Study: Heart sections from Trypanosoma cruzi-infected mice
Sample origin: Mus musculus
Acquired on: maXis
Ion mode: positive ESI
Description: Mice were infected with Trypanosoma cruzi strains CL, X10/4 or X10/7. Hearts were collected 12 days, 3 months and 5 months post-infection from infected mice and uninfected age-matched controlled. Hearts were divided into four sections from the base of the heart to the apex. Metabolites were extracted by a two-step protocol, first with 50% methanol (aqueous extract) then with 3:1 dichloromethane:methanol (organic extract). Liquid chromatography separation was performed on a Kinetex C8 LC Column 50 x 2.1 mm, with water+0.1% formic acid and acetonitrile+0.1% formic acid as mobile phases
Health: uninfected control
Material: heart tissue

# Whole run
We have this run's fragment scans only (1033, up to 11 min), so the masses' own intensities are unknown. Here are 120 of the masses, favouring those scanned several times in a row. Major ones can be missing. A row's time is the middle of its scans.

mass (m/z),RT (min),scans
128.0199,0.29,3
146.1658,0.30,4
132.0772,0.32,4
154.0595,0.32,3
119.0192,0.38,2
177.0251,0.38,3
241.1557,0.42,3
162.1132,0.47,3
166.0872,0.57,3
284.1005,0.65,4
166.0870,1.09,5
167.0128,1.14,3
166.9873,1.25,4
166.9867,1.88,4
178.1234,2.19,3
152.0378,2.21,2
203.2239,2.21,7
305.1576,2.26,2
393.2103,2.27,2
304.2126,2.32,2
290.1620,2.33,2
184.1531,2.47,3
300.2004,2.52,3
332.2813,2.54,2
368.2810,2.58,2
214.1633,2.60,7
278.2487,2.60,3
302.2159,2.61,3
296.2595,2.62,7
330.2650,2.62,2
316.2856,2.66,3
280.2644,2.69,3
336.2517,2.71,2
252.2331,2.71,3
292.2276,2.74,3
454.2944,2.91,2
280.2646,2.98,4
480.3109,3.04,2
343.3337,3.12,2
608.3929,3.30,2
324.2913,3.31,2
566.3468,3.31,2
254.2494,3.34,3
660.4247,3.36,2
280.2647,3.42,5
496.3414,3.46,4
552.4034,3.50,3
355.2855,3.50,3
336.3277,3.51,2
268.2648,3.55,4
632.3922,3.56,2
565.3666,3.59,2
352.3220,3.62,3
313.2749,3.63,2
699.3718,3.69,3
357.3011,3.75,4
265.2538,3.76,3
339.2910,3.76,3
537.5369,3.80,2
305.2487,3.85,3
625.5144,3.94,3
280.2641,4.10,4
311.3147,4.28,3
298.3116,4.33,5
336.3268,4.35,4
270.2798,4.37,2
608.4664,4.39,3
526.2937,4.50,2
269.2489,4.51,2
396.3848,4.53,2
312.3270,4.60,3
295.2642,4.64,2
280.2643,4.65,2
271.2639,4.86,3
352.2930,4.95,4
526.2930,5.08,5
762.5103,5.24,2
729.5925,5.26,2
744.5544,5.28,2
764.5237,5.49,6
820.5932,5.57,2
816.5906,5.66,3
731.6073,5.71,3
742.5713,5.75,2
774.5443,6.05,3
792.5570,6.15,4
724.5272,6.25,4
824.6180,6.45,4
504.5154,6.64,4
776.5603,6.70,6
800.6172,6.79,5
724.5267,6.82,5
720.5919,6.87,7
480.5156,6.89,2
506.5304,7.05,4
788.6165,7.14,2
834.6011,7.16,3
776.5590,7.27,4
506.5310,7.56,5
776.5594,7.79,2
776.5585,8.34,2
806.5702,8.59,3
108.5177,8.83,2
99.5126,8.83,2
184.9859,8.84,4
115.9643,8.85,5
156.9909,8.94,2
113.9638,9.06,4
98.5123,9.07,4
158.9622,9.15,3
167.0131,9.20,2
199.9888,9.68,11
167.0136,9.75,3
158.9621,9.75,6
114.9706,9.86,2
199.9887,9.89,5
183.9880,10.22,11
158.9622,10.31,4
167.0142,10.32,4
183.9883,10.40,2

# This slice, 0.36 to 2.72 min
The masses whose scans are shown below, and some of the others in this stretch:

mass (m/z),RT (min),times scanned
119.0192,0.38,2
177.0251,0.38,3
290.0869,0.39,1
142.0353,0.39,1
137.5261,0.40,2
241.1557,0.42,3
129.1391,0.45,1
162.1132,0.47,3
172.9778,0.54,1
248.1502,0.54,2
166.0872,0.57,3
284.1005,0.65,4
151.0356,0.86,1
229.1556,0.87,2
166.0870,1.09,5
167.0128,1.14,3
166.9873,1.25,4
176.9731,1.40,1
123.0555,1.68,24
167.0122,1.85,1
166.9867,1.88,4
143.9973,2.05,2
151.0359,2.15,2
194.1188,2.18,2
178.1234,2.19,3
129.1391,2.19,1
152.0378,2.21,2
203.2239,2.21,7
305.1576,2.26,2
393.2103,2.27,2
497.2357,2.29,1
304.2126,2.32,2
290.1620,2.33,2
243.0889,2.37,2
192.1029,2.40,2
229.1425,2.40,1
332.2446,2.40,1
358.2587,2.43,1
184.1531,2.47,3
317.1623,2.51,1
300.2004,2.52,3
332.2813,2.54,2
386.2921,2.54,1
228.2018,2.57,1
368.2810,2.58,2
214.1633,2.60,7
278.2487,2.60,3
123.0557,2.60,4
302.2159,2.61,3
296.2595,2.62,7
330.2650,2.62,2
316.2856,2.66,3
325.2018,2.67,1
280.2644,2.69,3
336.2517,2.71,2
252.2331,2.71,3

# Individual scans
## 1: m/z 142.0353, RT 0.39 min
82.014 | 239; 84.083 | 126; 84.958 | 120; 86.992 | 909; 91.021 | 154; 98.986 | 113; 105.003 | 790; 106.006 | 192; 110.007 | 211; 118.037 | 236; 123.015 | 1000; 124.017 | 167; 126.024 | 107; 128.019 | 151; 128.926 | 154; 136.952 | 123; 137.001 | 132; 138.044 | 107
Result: Mass differences fit C2H4O2 to 82.014. No confident formula. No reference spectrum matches.

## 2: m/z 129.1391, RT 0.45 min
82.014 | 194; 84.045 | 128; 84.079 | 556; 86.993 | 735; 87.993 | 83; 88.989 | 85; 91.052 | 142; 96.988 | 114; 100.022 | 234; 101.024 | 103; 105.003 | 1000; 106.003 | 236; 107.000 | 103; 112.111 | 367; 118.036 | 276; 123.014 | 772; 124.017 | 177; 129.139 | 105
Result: Ion formula probably C7H17N2+. Some main peaks are unassigned, so the spectrum may be mixed.

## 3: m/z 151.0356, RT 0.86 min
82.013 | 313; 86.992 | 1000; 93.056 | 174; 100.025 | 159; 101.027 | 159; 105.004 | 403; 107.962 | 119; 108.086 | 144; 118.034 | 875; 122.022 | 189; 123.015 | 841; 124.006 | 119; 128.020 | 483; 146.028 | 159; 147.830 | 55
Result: Reads as magnesium adduct ion (MgC5H7N2O2+). Estimated probability 0.59.

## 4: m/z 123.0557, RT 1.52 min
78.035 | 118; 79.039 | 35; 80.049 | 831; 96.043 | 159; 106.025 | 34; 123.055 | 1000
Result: Best structure, with high confidence: Nicotinamide, NC(=O)c1cccnc1 (C6H6N2O, [M+H]+). Estimated probability 0.90.
Chance of each structure for C6H6N2O [M+H]+: 0.90 Nicotinamide, NC(=O)c1cccnc1; 0.10 something else
Annotated peaks: 123.055 C6H7N2O+ precursor; 96.043 C5H6NO+ loss of HCN; 80.049 C5H6N+ loss of HNCO; 78.035 C5H4N+ loss of CH3NO

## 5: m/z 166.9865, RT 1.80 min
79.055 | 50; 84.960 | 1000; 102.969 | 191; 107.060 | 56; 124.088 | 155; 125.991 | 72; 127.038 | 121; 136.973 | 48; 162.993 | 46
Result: Likely inorganic or metal-containing ion. This scan alone may not settle the call. Estimated probability 0.71.

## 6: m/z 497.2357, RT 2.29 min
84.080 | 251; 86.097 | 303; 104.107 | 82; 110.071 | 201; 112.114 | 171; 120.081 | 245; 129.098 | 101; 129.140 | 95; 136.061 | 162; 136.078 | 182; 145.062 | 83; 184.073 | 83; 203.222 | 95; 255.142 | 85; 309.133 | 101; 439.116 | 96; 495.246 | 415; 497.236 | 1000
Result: By mass alone: 129.140 C7H17N2+, 112.114 C7H14N+, 104.107 C5H14NO+, 86.097 C5H12N+, 84.080 C5H10N+. Possible markers: 104.107 (choline), 84.080 (lysine or pipecolate immonium). No confident formula. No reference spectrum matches.

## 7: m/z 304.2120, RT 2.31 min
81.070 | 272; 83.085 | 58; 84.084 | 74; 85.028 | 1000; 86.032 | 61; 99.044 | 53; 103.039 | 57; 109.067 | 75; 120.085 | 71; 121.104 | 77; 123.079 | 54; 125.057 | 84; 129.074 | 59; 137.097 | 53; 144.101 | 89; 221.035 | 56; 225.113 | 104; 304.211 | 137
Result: CAR 8:0;O, C15H29NO5, [M+H]+; acylcarnitine by its class-specific fragments. The places of the oxygens and of any double bond are not determined.
Annotated peaks: 304.211 C15H30NO5+ precursor; 144.101 C7H14NO2+ loss of C8H16O3; 137.097 C9H13O+; 123.079 C8H11O+; 103.039 C4H7O3+; 99.044 C5H7O2+; 85.028 C4H5O2+; 83.085 C6H11+; 81.070 C6H9+

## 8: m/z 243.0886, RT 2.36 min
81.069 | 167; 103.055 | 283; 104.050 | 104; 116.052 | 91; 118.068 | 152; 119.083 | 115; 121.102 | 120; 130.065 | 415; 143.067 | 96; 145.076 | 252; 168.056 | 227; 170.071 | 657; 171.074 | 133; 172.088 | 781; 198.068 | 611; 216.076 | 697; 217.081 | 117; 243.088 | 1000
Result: Tentative: lumichrome (C12H10N4O2, [M+H]+), Cc1cc2nc3[nH]c(=O)[nH]c(=O)c3nc2cc1C, or a close isomer.
Annotated peaks: 243.088 C12H11N4O2+ precursor; 216.076 C11H10N3O2+ loss of HCN; 198.068 C11H8N3O+ loss of CH3NO; 172.088 C10H10N3+ loss of C2HNO2; 170.071 C10H8N3+ loss of C2H3NO2; 145.076 C9H9N2+ loss of C3H2N2O2; 130.065 C9H8N+ loss of C3H3N3O2; 104.050 C7H6N+ loss of C5H5N3O2; 103.055 C8H7+ loss of C4H4N4O2

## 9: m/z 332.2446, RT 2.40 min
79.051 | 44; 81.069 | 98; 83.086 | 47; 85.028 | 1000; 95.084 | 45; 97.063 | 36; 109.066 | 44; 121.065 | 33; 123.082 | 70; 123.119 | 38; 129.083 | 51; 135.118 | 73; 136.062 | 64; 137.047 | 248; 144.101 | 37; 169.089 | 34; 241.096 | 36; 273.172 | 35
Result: [M+H]+ of CAR 10:0;O, C17H33NO5 (rule-based lipid annotation). The places of the oxygens and of any double bond are not determined.
Annotated peaks: 136.062 C4H10NO4+ loss of C13H24O; 135.118 C10H15+; 123.082 C8H11O+; 109.066 C7H9O+; 95.084 C7H11+; 85.028 C4H5O2+; 83.086 C6H11+; 81.069 C6H9+

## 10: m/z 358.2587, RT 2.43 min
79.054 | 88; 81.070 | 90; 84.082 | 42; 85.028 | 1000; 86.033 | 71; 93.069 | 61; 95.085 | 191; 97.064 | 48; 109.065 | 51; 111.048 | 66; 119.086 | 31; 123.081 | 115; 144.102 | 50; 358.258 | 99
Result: Fragments are those of a acylcarnitine. Mass fits CAR 12:1;O, C19H35NO5, as [M+H]+. The places of the oxygens and of any double bond are not determined.
Annotated peaks: 358.258 C19H36NO5+ precursor; 144.102 C7H14NO2+; 123.081 C8H11O+; 109.065 C7H9O+; 97.064 C6H9O+; 95.085 C7H11+; 93.069 C7H9+; 85.028 C4H5O2+; 84.082 C5H10N+; 81.070 C6H9+; 79.054 C6H7+

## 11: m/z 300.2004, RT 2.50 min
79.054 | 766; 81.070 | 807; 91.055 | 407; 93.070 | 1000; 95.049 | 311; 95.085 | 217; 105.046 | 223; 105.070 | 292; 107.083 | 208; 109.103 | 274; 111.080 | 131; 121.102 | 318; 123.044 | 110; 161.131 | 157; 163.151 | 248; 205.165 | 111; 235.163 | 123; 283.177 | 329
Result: Ion formula probably C16H30NO2S+. This scan alone may not settle the call. Estimated probability 0.62.
Annotated peaks: 123.044 C7H7O2+; 121.102 C9H13+ loss of C7H17NO2S; 111.080 C7H11O+ loss of C9H19NOS; 109.103 C8H13+ loss of C8H17NO2S; 105.070 C8H9+; 95.085 C7H11+; 95.049 C6H7O+; 93.070 C7H9+; 91.055 C7H7+; 81.070 C6H9+; 79.054 C6H7+

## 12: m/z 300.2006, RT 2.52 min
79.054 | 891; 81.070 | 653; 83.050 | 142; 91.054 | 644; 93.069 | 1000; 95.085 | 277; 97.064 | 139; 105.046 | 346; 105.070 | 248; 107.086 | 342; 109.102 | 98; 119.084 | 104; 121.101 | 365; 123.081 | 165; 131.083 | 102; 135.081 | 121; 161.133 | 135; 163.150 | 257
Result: Ion formula probably C16H30NO2S+. This scan alone may not settle the call. Estimated probability 0.65.
Annotated peaks: 163.150 C12H19+ loss of C4H11NO2S; 161.133 C12H17+; 135.081 C9H11O+; 123.081 C8H11O+ loss of C8H19NOS; 121.101 C9H13+ loss of C7H17NO2S; 119.084 C9H11+; 109.102 C8H13+ loss of C8H17NO2S; 107.086 C8H11+ loss of C8H19NO2S; 105.070 C8H9+; 97.064 C6H9O+; 95.085 C7H11+; 93.069 C7H9+; 91.054 C7H7+; 83.050 C5H7O+; 81.070 C6H9+; 79.054 C6H7+

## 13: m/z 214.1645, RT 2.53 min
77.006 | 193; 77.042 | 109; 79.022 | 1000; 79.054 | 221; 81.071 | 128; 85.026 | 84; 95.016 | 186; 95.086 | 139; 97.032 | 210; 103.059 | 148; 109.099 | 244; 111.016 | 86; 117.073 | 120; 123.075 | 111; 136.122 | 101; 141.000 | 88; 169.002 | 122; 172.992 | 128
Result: By mass alone: 95.086 C7H11+, 81.071 C6H9+. No confident formula. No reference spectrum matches.

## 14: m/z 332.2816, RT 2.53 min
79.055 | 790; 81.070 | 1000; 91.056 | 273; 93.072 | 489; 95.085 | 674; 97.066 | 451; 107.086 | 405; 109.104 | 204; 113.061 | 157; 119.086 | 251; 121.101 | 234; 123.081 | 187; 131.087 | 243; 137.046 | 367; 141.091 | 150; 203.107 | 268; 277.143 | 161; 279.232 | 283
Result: Ion formula probably C18H38NO4+. This spectrum alone may not be enough to confirm it. Estimated probability 0.51.
Annotated peaks: 279.232 C18H31O2+ loss of 2 H2O + NH3; 141.091 C8H13O2+; 131.087 C10H11+; 123.081 C8H11O+; 121.101 C9H13+; 119.086 C9H11+; 113.061 C6H9O2+; 107.086 C8H11+; 97.066 C6H9O+; 95.085 C7H11+; 81.070 C6H9+; 79.055 C6H7+

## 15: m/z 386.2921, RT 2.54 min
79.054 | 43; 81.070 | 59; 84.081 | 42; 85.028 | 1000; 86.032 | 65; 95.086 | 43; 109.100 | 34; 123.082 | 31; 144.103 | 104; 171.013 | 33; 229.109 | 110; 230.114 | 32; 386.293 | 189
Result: Level 3: CAR 14:1;O | C21H39NO5 | [M+H]+.
Annotated peaks: 386.293 C21H40NO5+ precursor; 229.109 C11H17O5+ loss of C10H23N; 144.103 C7H14NO2+; 95.086 C7H11+; 85.028 C4H5O2+; 84.081 C5H10N+; 81.070 C6H9+; 79.054 C6H7+

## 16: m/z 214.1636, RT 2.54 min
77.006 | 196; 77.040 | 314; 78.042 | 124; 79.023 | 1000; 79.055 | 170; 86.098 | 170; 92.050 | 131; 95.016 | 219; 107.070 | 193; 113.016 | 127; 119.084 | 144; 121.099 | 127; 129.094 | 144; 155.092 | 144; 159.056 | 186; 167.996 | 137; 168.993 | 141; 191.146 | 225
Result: By mass alone: 86.098 C5H12N+. Possible markers: 86.098 (leucine or isoleucine immonium). No confident formula. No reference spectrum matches.

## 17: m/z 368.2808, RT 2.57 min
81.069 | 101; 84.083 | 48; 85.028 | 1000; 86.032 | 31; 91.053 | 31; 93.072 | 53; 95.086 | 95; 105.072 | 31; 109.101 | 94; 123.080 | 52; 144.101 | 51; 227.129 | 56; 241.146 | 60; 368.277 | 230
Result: The ion is C21H38NO4+. Estimated probability 1.00. Likely class: Fatty Acyls.
Annotated peaks: 368.277 C21H38NO4+ precursor; 227.129 C12H19O4+ loss of C9H19N; 144.101 C7H14NO2+; 123.080 C8H11O+; 109.101 C8H13+; 95.086 C7H11+; 85.028 C4H5O2+; 81.069 C6H9+

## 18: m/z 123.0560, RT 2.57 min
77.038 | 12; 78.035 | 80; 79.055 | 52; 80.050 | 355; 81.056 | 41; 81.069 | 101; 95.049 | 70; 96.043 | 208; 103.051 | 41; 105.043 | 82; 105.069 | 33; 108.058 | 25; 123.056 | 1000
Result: [M+H]+ of C6H6N2O, probably Nicotinamide, NC(=O)c1cccnc1. Estimated probability 0.84. Likely class: Pyridines and derivatives.
Chance of each structure for C6H6N2O [M+H]+: 0.84 Nicotinamide, NC(=O)c1cccnc1; 0.05 Isonicotinamide, NC(=O)c1ccncc1; 0.11 something else
Annotated peaks: 123.056 C6H7N2O+ precursor; 96.043 C5H6NO+ loss of HCN; 80.050 C5H6N+ loss of HNCO; 78.035 C5H4N+ loss of CH3NO

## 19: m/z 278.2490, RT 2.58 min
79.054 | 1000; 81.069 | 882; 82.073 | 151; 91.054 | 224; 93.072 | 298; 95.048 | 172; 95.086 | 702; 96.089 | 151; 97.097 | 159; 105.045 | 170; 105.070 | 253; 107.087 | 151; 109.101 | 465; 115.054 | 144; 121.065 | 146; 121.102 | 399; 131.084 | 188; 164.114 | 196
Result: Ion formula probably C18H32NO+. Estimated probability 0.79.
Annotated peaks: 131.084 C10H11+; 121.102 C9H13+ loss of C9H19NO; 121.065 C8H9O+ loss of C10H23N; 115.054 C9H7+; 109.101 C8H13+ loss of C10H19NO; 107.087 C8H11+ loss of C10H21NO; 105.070 C8H9+ loss of C10H23NO; 95.086 C7H11+ loss of C11H21NO; 95.048 C6H7O+ loss of C12H25N; 91.054 C7H7+ loss of C11H25NO; 81.069 C6H9+ loss of C12H23NO; 79.054 C6H7+ loss of C12H25NO

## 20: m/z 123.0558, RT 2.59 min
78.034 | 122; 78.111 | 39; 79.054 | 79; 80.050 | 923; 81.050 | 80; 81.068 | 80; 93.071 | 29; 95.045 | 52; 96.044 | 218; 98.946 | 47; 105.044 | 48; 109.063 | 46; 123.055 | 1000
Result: [M+H]+ of C6H6N2O, probably Nicotinamide, NC(=O)c1cccnc1. Estimated probability 0.88.
Chance of each structure for C6H6N2O [M+H]+: 0.88 Nicotinamide, NC(=O)c1cccnc1; 0.12 something else
Annotated peaks: 123.055 C6H7N2O+ precursor; 105.044 C6H5N2+ loss of H2O; 96.044 C5H6NO+ loss of HCN; 80.050 C5H6N+ loss of HNCO; 78.034 C5H4N+ loss of CH3NO

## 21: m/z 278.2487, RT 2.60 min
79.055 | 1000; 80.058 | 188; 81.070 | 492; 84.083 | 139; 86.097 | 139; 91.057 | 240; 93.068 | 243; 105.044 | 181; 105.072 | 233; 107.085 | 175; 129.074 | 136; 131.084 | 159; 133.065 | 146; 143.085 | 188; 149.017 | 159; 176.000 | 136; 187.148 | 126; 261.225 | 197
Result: Ion formula probably C18H32NO+.

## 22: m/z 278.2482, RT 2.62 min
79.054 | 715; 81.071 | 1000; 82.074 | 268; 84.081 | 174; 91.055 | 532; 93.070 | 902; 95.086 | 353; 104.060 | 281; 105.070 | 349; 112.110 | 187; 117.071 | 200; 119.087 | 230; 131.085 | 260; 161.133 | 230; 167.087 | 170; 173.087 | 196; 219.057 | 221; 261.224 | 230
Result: Ion formula probably C18H32NO+. Estimated probability 0.57.
Annotated peaks: 261.224 C18H29O+ loss of NH3; 161.133 C12H17+ loss of C6H15NO; 131.085 C10H11+; 119.087 C9H11+ loss of C9H21NO; 117.071 C9H9+; 105.070 C8H9+ loss of C10H23NO; 95.086 C7H11+ loss of C11H21NO; 93.070 C7H9+ loss of C11H23NO; 91.055 C7H7+ loss of C11H25NO; 84.081 C5H10N+ loss of C13H22O; 81.071 C6H9+ loss of C12H23NO; 79.054 C6H7+ loss of C12H25NO

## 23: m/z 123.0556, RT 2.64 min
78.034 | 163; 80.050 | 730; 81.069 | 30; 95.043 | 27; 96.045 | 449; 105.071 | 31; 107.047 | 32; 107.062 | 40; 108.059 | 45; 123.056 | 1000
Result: [M+H]+ of C6H6N2O, probably Nicotinamide, NC(=O)c1cccnc1. This scan alone may not settle the call. Estimated probability 0.81.
Chance of each structure for C6H6N2O [M+H]+: 0.81 Nicotinamide, NC(=O)c1cccnc1; 0.19 something else
Annotated peaks: 123.056 C6H7N2O+ precursor; 96.045 C5H6NO+ loss of HCN; 80.050 C5H6N+ loss of HNCO; 78.034 C5H4N+ loss of CH3NO

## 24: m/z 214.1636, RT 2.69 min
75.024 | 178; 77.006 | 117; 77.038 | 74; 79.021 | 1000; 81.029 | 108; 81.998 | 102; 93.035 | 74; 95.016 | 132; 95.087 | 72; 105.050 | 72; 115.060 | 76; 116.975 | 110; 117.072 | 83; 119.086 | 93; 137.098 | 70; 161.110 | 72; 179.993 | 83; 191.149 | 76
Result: By mass alone: 95.087 C7H11+. No confident formula. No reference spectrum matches.

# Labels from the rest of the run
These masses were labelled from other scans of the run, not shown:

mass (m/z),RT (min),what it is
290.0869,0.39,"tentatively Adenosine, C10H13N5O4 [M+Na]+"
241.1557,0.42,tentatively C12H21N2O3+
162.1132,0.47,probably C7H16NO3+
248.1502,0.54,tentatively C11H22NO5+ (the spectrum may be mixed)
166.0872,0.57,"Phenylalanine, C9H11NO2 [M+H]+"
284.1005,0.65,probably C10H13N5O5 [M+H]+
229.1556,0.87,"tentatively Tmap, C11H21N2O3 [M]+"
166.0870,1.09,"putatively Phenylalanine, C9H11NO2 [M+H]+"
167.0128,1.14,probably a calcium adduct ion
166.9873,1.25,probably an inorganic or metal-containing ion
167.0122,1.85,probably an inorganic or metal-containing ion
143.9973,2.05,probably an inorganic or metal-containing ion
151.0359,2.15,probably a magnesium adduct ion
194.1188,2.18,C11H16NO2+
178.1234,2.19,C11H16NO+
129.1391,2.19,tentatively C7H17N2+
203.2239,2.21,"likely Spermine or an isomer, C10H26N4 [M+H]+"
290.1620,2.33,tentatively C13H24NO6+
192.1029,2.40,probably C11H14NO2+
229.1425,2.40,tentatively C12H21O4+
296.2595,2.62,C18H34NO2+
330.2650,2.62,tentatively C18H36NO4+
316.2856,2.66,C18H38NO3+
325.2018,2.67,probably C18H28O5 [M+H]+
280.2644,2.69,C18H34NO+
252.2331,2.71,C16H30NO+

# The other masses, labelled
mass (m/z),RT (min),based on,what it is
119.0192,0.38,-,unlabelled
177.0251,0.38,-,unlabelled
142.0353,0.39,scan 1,unlabelled
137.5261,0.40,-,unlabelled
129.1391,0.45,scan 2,tentatively C7H17N2+ (the spectrum may be mixed)
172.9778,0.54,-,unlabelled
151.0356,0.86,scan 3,probably a magnesium adduct ion
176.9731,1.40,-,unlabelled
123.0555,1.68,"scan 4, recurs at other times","Nicotinamide, C6H6N2O [M+H]+ (perhaps background, or a peak's tail)"
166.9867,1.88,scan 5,probably an inorganic or metal-containing ion
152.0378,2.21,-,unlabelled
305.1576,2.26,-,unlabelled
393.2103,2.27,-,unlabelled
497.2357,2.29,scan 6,unlabelled
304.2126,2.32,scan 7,"CAR 8:0;O, C15H29NO5 [M+H]+"
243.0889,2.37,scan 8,"tentatively lumichrome or an isomer, C12H10N4O2 [M+H]+"
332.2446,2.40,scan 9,"CAR 10:0;O, C17H33NO5 [M+H]+"
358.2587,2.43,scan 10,"CAR 12:1;O, C19H35NO5 [M+H]+"
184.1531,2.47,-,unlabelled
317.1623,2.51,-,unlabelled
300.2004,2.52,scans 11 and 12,tentatively C16H30NO2S+
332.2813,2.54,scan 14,tentatively C18H38NO4+
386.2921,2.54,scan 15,"CAR 14:1;O, C21H39NO5 [M+H]+"
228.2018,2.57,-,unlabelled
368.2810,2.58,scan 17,C21H38NO4+
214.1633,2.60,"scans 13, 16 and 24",unlabelled
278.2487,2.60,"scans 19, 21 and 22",tentatively C18H32NO+
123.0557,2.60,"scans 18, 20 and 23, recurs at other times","likely Nicotinamide, C6H6N2O [M+H]+ (perhaps background, or a peak's tail)"
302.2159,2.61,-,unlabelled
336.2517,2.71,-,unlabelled